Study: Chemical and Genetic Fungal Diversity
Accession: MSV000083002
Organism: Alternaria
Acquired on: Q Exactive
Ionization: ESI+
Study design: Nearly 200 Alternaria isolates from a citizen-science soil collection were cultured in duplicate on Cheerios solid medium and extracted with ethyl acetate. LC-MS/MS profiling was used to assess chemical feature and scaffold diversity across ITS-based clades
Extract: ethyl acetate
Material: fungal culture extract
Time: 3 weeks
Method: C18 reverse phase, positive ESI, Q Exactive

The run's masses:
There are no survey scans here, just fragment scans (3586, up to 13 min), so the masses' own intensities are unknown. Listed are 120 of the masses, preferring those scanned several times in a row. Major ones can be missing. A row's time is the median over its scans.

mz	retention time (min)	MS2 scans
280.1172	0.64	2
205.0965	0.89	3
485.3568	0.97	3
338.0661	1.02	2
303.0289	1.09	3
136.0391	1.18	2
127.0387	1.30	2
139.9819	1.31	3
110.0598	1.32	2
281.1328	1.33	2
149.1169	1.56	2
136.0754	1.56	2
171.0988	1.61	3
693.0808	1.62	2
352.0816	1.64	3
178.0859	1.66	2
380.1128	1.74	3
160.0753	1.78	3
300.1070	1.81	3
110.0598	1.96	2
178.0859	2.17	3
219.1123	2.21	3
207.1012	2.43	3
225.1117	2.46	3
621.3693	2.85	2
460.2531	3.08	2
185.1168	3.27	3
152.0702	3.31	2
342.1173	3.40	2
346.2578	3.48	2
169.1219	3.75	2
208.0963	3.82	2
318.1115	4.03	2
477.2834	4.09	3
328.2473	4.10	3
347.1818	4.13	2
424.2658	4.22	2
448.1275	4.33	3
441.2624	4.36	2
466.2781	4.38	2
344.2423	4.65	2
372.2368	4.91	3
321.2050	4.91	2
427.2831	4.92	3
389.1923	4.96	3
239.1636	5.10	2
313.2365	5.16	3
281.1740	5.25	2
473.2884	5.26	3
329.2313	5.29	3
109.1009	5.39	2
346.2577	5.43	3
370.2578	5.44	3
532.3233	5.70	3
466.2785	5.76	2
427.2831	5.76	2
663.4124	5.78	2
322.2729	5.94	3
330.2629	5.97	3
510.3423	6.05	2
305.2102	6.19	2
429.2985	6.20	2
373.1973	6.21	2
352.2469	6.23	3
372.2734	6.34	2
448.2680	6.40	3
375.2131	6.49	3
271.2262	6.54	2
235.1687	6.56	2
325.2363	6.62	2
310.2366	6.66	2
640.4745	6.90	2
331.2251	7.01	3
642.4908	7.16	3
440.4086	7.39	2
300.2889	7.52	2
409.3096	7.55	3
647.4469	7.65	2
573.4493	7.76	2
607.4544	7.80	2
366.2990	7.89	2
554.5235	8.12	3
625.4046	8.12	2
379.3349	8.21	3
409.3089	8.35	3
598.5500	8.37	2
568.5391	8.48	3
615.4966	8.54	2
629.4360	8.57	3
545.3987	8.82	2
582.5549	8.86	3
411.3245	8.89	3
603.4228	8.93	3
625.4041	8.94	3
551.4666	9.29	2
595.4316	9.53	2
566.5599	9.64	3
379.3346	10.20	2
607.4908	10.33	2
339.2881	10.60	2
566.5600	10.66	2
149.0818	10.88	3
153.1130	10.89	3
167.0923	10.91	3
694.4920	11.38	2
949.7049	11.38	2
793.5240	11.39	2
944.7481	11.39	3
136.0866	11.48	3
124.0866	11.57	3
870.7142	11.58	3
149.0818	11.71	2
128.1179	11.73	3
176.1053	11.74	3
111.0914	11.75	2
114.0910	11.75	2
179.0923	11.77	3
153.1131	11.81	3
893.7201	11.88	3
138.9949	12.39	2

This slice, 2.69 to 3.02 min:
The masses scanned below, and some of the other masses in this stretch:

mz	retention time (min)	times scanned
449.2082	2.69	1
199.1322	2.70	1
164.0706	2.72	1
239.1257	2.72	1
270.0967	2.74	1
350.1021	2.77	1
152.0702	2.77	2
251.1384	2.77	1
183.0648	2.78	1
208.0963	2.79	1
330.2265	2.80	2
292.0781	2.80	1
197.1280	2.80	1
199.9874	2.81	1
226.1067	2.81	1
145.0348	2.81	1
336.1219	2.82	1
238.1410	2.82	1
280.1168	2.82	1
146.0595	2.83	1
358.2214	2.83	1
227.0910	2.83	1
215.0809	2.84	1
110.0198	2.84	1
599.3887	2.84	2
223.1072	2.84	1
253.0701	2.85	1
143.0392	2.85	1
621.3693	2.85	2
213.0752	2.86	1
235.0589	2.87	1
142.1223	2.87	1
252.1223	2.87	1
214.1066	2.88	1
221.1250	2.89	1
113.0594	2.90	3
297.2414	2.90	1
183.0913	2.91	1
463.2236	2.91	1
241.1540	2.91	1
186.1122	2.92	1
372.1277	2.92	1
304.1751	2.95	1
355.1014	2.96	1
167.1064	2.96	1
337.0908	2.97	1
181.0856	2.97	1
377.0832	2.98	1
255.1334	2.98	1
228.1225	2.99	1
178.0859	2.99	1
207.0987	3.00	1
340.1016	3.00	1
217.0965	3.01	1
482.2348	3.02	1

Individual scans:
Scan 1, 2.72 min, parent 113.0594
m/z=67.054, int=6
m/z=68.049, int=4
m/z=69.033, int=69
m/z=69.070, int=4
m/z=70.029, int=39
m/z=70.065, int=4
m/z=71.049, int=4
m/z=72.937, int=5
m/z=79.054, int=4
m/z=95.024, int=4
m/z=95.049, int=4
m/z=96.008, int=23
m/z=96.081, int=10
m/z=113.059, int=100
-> Ion formula C6H9O2+; adduct and structure open.

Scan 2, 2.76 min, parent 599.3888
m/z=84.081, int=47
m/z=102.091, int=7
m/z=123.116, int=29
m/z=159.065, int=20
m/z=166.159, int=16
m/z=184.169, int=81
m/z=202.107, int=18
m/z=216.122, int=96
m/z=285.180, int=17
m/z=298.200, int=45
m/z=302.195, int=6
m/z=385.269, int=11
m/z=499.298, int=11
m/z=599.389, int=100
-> Ion formula probably C31H55N2O9+. Confidence 0.67.
Annotated peaks:
599.389 = C31H55N2O9+ precursor
385.269 = C20H37N2O5+
302.195 = C15H28NO5+
298.200 = C16H28NO4+
285.180 = C14H25N2O4+
216.122 = C10H18NO4+
202.107 = C9H16NO4+
184.169 = C11H22NO+
166.159 = C11H20N+
159.065 = C7H11O4+
123.116 = C9H15+
102.091 = C5H12NO+
84.081 = C5H10N+

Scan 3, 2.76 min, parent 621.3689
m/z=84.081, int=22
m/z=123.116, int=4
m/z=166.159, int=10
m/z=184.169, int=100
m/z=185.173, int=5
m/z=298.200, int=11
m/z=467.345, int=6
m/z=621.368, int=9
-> By mass alone: 166.159 C11H20N+, 84.081 C5H10N+. Tentative formulas, best first: C28H53N4O11+, score 0.13. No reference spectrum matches.

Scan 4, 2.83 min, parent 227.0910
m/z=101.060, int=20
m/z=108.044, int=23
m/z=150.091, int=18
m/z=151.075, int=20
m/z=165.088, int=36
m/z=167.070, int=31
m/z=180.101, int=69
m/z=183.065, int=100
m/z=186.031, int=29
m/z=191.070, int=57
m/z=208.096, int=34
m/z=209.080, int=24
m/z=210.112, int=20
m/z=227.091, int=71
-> C11H15O5+; most likely C11H14O5 as [M+H]+. No structure assigned. Confidence 0.84.
Annotated peaks:
227.091 = C11H15O5+ precursor
209.080 = C11H13O4+ loss of H2O
191.070 = C11H11O3+ loss of 2 H2O
183.065 = C9H11O4+ loss of C2H4O
167.070 = C9H11O3+ loss of C2H4O2
151.075 = C9H11O2+ loss of C2H4O3
101.060 = C5H9O2+

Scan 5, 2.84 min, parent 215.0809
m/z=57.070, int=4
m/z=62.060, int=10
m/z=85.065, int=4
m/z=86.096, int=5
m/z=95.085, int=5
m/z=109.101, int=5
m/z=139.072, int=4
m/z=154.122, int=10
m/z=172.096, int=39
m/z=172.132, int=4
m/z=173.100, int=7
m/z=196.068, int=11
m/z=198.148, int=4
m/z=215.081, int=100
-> Ion formula C12H11N2O2+; adduct and structure open. A better scan would help confirm this.

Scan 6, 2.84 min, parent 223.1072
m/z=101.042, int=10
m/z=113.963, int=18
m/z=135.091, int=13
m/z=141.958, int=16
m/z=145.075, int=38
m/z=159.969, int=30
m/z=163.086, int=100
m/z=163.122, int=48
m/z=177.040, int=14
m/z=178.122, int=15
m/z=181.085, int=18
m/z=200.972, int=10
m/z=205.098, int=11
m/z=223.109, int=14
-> C11H15N2O3+; most likely C11H14N2O3 as [M+H]+. No structure assigned. Confidence 0.72.
Annotated peaks:
223.109 = C11H15N2O3+ precursor
181.085 = C10H13O3+ loss of CH2N2
163.086 = C9H11N2O+ loss of C2H4O2
145.075 = C9H9N2+ loss of C2H6O3
135.091 = C8H11N2+ loss of C3H4O3

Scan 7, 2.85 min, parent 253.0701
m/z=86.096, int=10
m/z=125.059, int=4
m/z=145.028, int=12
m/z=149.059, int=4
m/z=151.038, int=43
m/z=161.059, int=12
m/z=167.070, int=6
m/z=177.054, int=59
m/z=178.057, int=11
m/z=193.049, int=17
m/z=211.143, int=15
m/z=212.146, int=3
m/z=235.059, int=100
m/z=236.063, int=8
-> Formula only (level 4): C12H12O6, [M+H]+.
Annotated peaks:
235.059 = C12H11O5+ loss of H2O
193.049 = C10H9O4+ loss of C2H4O2
177.054 = C10H9O3+ loss of C2H4O3
167.070 = C9H11O3+ loss of C3H2O3
161.059 = C10H9O2+ loss of C2H4O4
151.038 = C8H7O3+
145.028 = C9H5O2+

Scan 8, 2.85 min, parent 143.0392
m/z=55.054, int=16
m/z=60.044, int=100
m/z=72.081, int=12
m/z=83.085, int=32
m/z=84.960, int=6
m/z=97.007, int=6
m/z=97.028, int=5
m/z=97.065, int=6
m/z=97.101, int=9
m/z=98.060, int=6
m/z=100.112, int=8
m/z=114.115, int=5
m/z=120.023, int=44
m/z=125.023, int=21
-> By mass alone: 98.060 C5H8NO+, 97.065 C6H9O+, 55.054 C4H7+. No formula scored well. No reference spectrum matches.

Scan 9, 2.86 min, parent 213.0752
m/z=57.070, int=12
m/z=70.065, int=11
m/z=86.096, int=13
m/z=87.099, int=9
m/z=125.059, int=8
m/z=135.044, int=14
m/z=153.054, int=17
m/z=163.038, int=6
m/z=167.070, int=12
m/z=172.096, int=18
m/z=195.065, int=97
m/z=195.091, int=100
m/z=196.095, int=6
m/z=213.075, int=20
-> Neutral losses: H2O to 195.065, CH2O2 to 167.070, C2H4O2 to 153.054. By mass alone: 153.054 C8H9O3+, 125.059 C7H9O2+, 70.065 C4H8N+, 57.070 C4H9+. No formula scored well. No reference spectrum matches.

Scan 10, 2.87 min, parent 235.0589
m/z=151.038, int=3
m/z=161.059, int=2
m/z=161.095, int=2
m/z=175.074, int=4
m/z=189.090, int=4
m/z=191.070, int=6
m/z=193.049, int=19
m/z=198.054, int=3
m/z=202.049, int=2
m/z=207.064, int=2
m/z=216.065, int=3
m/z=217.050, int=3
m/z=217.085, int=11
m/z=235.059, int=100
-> Elutes with scan 7, and together they fit one molecule, C12H12O6, as [M+H]+ there and [M+H-H2O]+ here. So this ion is probably C12H11O5+.
Annotated peaks:
235.059 = C12H11O5+ precursor
207.064 = C11H11O4+ loss of CO
193.049 = C10H9O4+ loss of C2H2O
191.070 = C11H11O3+ loss of CO2
161.059 = C10H9O2+ loss of C2H2O3
151.038 = C8H7O3+ loss of C4H4O2

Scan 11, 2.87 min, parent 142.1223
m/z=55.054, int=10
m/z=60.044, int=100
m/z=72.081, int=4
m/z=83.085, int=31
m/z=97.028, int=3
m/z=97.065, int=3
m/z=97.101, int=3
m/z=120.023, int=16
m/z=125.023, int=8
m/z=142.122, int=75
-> C8H16NO+; most likely C8H15NO as [M+H]+. No structure assigned. Confidence 0.92.
Possible structures for C8H15NO [M+H]+ (probability):
N-Cyclohexylacetamide, CC(=O)NC1CCCCC1 (0.47)
other (0.53)
Annotated peaks:
142.122 = C8H16NO+ precursor
83.085 = C6H11+ loss of C2H5NO
72.081 = C4H10N+ loss of C4H6O
60.044 = C2H6NO+ loss of C6H10
55.054 = C4H7+ loss of C4H9NO

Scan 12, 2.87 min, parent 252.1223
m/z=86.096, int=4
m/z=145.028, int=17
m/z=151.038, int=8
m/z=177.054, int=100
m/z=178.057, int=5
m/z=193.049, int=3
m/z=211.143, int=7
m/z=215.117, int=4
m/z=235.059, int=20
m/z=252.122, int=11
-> Ion formula C13H18NO4+; adduct and structure open. Confidence 0.97.
Annotated peaks:
252.122 = C13H18NO4+ precursor
177.054 = C10H9O3+ loss of C3H9NO
151.038 = C8H7O3+
86.096 = C5H12N+

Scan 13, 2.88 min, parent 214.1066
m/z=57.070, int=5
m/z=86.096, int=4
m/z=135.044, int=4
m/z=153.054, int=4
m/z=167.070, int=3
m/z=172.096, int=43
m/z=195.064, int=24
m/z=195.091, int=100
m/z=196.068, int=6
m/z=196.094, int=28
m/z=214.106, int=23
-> Ion formula probably C10H16NO4+.

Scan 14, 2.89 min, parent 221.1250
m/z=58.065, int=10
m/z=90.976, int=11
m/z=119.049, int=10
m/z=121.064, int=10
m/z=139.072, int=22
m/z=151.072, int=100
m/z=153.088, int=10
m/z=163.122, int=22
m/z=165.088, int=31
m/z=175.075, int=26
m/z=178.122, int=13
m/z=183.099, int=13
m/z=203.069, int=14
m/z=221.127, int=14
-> By mass alone: 58.065 C3H8N+. No formula scored well. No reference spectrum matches.

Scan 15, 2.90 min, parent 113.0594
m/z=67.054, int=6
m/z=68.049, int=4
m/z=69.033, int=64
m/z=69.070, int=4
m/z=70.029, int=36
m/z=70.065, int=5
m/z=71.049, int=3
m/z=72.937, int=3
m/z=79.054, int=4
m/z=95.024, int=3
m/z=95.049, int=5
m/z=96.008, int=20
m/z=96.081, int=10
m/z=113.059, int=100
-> Ion formula C6H9O2+; adduct and structure open. Possibly formed in the source.

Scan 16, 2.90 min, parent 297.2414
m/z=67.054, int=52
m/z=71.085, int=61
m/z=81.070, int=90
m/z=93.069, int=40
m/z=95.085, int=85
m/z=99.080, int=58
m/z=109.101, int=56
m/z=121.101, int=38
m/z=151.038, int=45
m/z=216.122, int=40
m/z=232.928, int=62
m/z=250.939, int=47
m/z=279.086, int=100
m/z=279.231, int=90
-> Ion formula C18H33O3+; adduct and structure open. Confidence 1.00.
Annotated peaks:
279.231 = C18H31O2+ loss of H2O
109.101 = C8H13+
99.080 = C6H11O+
95.085 = C7H11+
93.069 = C7H9+
81.070 = C6H9+
71.085 = C5H11+
67.054 = C5H7+

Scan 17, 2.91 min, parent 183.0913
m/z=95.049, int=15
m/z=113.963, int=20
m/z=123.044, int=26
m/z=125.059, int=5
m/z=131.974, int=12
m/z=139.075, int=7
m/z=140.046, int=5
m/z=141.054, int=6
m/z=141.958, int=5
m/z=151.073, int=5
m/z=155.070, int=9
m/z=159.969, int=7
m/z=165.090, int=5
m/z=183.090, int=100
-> No formula scored well. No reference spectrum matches.

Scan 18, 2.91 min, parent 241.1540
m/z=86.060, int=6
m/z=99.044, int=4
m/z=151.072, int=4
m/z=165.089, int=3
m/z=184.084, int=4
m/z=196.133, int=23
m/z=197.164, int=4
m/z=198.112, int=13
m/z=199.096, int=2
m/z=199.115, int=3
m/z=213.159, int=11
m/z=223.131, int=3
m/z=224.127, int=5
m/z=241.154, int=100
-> Ion formula probably C12H21N2O3+. Confidence 0.77.
Annotated peaks:
241.154 = C12H21N2O3+ precursor
224.127 = C12H18NO3+ loss of NH3
213.159 = C11H21N2O2+ loss of CO
198.112 = C10H16NO3+ loss of C2H5N
197.164 = C11H21N2O+ loss of CO2
196.133 = C11H18NO2+ loss of CH3NO
184.084 = C8H12N2O3+•
99.044 = C5H7O2+
86.060 = C4H8NO+

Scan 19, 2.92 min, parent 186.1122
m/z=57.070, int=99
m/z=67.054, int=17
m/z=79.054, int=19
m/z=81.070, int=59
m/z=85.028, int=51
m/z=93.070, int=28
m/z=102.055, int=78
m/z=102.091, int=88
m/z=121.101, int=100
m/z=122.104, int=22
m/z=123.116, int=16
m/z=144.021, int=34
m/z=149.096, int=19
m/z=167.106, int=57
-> C9H16NO3+; most likely C9H15NO3 as [M+H]+. No structure assigned. Confidence 0.81.
Possible structures for C9H15NO3 [M+H]+ (probability):
CC(=O)CC(=O)NC(=O)CC(C)C (in silico) (0.07)
2-methyl-N-(3-oxobutanoyl)butanamide, CCC(C)C(=O)NC(=O)CC(C)=O (0.06)
N-(3-oxobutanoyl)pentanamide, CCCCC(=O)NC(=O)CC(C)=O (0.04)
other (0.83)
Annotated peaks:
102.091 = C5H12NO+ loss of C4H4O2
102.055 = C4H8NO2+ loss of C5H8O
93.070 = C7H9+ loss of C2H7NO3
85.028 = C4H5O2+
81.070 = C6H9+
79.054 = C6H7+
67.054 = C5H7+
57.070 = C4H9+

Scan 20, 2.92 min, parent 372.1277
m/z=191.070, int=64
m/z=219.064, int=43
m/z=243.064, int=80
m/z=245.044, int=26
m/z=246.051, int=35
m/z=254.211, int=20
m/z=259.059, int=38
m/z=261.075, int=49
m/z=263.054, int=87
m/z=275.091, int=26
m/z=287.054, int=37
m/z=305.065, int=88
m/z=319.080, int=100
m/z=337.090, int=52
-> Ion formula C16H22NO9+; adduct and structure open. Confidence 1.00.
Annotated peaks:
337.090 = C16H17O8+ loss of H2O + NH3
319.080 = C16H15O7+ loss of 2 H2O + NH3
305.065 = C15H13O7+
287.054 = C15H11O6+
275.091 = C15H15O5+
263.054 = C13H11O6+
261.075 = C14H13O5+
259.059 = C14H11O5+
246.051 = C13H10O5+•
245.044 = C13H9O5+
243.064 = C14H11O4+
219.064 = C12H11O4+
191.070 = C11H11O3+

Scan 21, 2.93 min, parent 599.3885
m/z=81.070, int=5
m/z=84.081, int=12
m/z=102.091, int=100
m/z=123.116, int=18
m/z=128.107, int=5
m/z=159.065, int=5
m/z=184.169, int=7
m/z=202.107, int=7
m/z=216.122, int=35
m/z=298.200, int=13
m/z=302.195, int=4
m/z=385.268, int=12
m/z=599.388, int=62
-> Tentative formulas, best first: C31H55N2O9+, score 0.65. Assuming C31H55N2O9+: assigned ions: 385.268 C20H37N2O5+, 302.195 C15H28NO5+, 298.200 C16H28NO4+, 216.122 C10H18NO4+, 202.107 C9H16NO4+, 184.169 C11H22NO+, 159.065 C7H11O4+, 128.107 C7H14NO+, 123.116 C9H15+, 102.091 C5H12NO+, 84.081 C5H10N+, 81.070 C6H9+. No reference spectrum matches.

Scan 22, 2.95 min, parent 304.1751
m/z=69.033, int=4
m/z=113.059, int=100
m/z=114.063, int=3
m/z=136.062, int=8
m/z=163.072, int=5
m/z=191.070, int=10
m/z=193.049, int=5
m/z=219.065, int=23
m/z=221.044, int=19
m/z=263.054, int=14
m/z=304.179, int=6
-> [M+NH4]+ of C14H22O6; a weak lead is C=C(C)C(=O)OCCOCCOCCOC(=O)C(=C)C or something close to it. Confidence 0.52.
Possible structures for C14H22O6 [M+NH4]+ (probability):
C=C(C)C(=O)OCCOCCOCCOC(=O)C(=C)C (0.37)
other (0.63)
Annotated peaks:
191.070 = C11H11O3+
113.059 = C6H9O2+
69.033 = C4H5O+

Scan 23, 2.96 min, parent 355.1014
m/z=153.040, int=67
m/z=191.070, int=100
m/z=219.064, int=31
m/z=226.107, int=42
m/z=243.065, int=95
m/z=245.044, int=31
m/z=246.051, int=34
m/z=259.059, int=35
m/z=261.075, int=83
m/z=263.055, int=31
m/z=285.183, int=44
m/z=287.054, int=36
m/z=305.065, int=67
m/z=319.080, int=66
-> C16H19O9+; most likely C16H18O9 as [M+H]+. No structure assigned. Confidence 0.94.
Annotated peaks:
319.080 = C16H15O7+ loss of 2 H2O
305.065 = C15H13O7+
287.054 = C15H11O6+
263.055 = C13H11O6+ loss of C3H8O3
261.075 = C14H13O5+ loss of C2H6O4
259.059 = C14H11O5+
246.051 = C13H10O5+•
245.044 = C13H9O5+
243.065 = C14H11O4+
219.064 = C12H11O4+
191.070 = C11H11O3+

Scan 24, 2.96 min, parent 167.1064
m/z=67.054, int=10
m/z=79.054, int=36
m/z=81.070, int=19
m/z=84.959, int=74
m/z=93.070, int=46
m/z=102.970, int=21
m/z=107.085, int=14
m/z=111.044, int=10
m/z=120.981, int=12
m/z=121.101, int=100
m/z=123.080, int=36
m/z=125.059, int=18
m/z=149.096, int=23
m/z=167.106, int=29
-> C10H15O2+; most likely C10H14O2 as [M+H]+. No structure assigned. Confidence 0.75.
Possible structures for C10H14O2 [M+H]+ (probability):
Perillic acid, C=C(C)C1CC=C(C(=O)O)CC1 (0.20)
myrtenic acid, CC1(C)C2CC=C(C(=O)O)C1C2 (0.06)
other (0.74)
Annotated peaks:
167.106 = C10H15O2+ precursor
149.096 = C10H13O+ loss of H2O
125.059 = C7H9O2+ loss of C3H6
123.080 = C8H11O+ loss of C2H4O
111.044 = C6H7O2+ loss of C4H8
107.085 = C8H11+ loss of C2H4O2
93.070 = C7H9+ loss of C3H6O2
81.070 = C6H9+ loss of C4H6O2
79.054 = C6H7+ loss of C4H8O2
67.054 = C5H7+

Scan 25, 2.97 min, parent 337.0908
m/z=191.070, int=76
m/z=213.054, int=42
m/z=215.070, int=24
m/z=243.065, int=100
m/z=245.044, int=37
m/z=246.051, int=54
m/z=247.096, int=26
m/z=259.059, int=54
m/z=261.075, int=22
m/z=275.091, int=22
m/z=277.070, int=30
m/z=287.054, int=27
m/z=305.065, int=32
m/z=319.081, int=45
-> Elutes with scan 23, and the two masses fit one molecule, C16H18O9, as [M+H]+ there and [M+H-H2O]+ here. That would make the ion C16H17O8+.
Annotated peaks:
319.081 = C16H15O7+ loss of H2O
305.065 = C15H13O7+ loss of CH4O
287.054 = C15H11O6+
277.070 = C14H13O6+ loss of C2H4O2
275.091 = C15H15O5+ loss of CH2O3
261.075 = C14H13O5+ loss of C2H4O3
259.059 = C14H11O5+ loss of C2H6O3
247.096 = C14H15O4+ loss of C2H2O4
246.051 = C13H10O5+•
245.044 = C13H9O5+ loss of C3H8O3
243.065 = C14H11O4+ loss of C2H6O4
215.070 = C13H11O3+
213.054 = C13H9O3+
191.070 = C11H11O3+

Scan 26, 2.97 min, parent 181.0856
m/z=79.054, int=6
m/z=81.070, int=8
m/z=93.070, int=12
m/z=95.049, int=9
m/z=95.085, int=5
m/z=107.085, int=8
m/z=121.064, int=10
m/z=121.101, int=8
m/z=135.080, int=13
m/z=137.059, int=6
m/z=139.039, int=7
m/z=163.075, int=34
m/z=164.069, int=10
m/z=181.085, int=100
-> Ion formula C10H13O3+; adduct and structure open. Confidence 1.00.
Annotated peaks:
181.085 = C10H13O3+ precursor
163.075 = C10H11O2+ loss of H2O
139.039 = C7H7O3+ loss of C3H6
137.059 = C8H9O2+ loss of C2H4O
135.080 = C9H11O+ loss of CH2O2
121.064 = C8H9O+ loss of C2H4O2
107.085 = C8H11+ loss of C2H2O3
95.085 = C7H11+ loss of C3H2O3
95.049 = C6H7O+ loss of C4H6O2
93.070 = C7H9+ loss of C3H4O3
81.070 = C6H9+
79.054 = C6H7+

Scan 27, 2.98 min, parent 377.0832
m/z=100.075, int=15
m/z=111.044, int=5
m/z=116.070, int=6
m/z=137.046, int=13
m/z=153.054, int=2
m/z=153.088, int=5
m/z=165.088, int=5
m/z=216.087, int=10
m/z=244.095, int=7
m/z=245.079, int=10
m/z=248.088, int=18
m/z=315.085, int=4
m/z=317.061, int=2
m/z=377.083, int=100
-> Appears at about the same time as scan 23, and together they fit one molecule, C16H18O9, as [M+H]+ there and [M+Na]+ here. Going by this scan only: By mass alone: 153.054 C8H9O3+, 137.046 C5H5N4O+, 116.070 C5H10NO2+, 111.044 C6H7O2+, 100.075 C5H10NO+. No formula scored well. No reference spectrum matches.

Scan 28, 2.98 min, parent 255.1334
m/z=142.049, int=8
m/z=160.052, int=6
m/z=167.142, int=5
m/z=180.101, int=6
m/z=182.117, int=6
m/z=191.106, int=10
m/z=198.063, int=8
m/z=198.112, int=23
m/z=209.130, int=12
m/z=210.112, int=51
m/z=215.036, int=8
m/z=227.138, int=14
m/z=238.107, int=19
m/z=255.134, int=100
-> C12H19N2O4+; most likely C12H18N2O4 as [M+H]+. No structure assigned. Confidence 0.82.
Annotated peaks:
255.134 = C12H19N2O4+ precursor
238.107 = C12H16NO4+ loss of NH3
227.138 = C11H19N2O3+ loss of CO
210.112 = C11H16NO3+ loss of CH3NO
198.112 = C10H16NO3+ loss of C2H3NO
198.063 = C8H10N2O4+•
182.117 = C10H16NO2+ loss of C2H3NO2
180.101 = C10H14NO2+ loss of C2H5NO2
167.142 = C11H19O+ loss of CN2O3
160.052 = C10H8O2+•
142.049 = C6H8NO3+

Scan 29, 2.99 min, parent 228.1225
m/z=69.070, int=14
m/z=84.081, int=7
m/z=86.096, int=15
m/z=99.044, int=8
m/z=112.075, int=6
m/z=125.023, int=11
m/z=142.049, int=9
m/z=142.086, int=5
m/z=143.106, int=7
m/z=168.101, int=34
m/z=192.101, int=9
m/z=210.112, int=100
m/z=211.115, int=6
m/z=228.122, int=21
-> C11H18NO4+; most likely C11H17NO4 as [M+H]+. No structure assigned. Confidence 0.81.
Annotated peaks:
228.122 = C11H18NO4+ precursor
210.112 = C11H16NO3+ loss of H2O
192.101 = C11H14NO2+ loss of 2 H2O
168.101 = C9H14NO2+ loss of C2H4O2
143.106 = C8H15O2+ loss of C3H3NO2
142.086 = C7H12NO2+ loss of C4H6O2
142.049 = C6H8NO3+ loss of C5H10O
125.023 = C6H5O3+
112.075 = C6H10NO+
99.044 = C5H7O2+
86.096 = C5H12N+
84.081 = C5H10N+
69.070 = C5H9+

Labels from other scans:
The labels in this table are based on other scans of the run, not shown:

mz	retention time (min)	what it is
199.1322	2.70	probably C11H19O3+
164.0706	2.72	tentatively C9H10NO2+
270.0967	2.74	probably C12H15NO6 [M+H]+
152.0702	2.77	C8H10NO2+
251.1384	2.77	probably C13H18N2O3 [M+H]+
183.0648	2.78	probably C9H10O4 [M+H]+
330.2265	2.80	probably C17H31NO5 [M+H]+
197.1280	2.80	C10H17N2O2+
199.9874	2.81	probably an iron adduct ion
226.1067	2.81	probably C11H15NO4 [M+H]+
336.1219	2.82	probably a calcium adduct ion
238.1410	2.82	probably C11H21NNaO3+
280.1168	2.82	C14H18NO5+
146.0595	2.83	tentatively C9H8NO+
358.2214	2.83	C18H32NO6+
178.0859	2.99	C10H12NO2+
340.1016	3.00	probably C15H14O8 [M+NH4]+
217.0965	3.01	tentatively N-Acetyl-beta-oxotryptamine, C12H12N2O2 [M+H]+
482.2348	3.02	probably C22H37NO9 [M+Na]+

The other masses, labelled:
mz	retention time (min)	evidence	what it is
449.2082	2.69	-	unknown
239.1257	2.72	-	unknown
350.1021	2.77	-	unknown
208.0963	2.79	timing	probably [M+H-H2O]+ of the molecule that gives 226.1067 (C11H15NO4)
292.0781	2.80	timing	probably [M+Na]+ of the molecule that gives 270.0967 (C12H15NO6)
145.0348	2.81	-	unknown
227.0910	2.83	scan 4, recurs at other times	probably C11H14O5 [M+H]+ (perhaps background, or a peak's tail)
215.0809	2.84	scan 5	probably C12H11N2O2+
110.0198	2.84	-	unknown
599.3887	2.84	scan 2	tentatively C31H55N2O9+
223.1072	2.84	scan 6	probably C11H14N2O3 [M+H]+
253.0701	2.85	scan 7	probably C12H12O6 [M+H]+
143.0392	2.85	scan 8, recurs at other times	unknown (perhaps background, or a peak's tail)
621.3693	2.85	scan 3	unknown
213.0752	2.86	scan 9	unknown
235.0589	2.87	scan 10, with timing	probably [M+H-H2O]+ of the molecule that gives 253.0701 (C12H12O6)
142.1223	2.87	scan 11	probably C8H15NO [M+H]+
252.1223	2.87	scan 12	C13H18NO4+
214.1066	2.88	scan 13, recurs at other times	tentatively C10H16NO4+ (perhaps background, or a peak's tail)
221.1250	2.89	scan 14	unknown
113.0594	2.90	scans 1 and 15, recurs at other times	probably C6H9O2+ (perhaps background, or a peak's tail)
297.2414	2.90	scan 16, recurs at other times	C18H33O3+ (perhaps background, or a peak's tail)
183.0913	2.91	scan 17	unknown
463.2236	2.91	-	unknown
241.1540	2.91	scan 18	tentatively C12H21N2O3+
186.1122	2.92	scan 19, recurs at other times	probably C9H15NO3 [M+H]+ (perhaps background, or a peak's tail)
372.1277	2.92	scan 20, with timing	probably [M+NH4]+ of the molecule that gives 355.1014 (C16H18O9)
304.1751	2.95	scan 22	tentatively C=C(C)C(=O)OCCOCCOCCOC(=O)C(=C)C or an isomer, C14H22O6 [M+NH4]+, usually a lab contaminant
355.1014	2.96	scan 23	probably C16H18O9 [M+H]+
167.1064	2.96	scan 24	probably C10H14O2 [M+H]+
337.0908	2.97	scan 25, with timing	probably [M+H-H2O]+ of the molecule that gives 355.1014 (C16H18O9)
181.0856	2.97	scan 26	C10H13O3+
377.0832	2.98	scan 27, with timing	probably [M+Na]+ of the molecule that gives 355.1014 (C16H18O9)
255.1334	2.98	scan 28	probably C12H18N2O4 [M+H]+
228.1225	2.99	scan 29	probably C11H17NO4 [M+H]+
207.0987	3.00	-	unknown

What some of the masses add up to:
- At 2.74 min, 2 masses probably come from one molecule, C12H15NO6: 270.0967 [M+H]+ and 292.0781 [M+Na]+.
- At 2.81 min, 2 masses probably come from one molecule, C11H15NO4: 226.1067 [M+H]+ and 208.0963 [M+H-H2O]+.
- At 2.85 min, 2 masses probably come from one molecule, C12H12O6: 253.0701 [M+H]+ and 235.0589 [M+H-H2O]+.
- At 2.96 min, 4 masses probably come from one molecule, C16H18O9: 355.1014 [M+H]+, 377.0832 [M+Na]+, 372.1277 [M+NH4]+ and 337.0908 [M+H-H2O]+.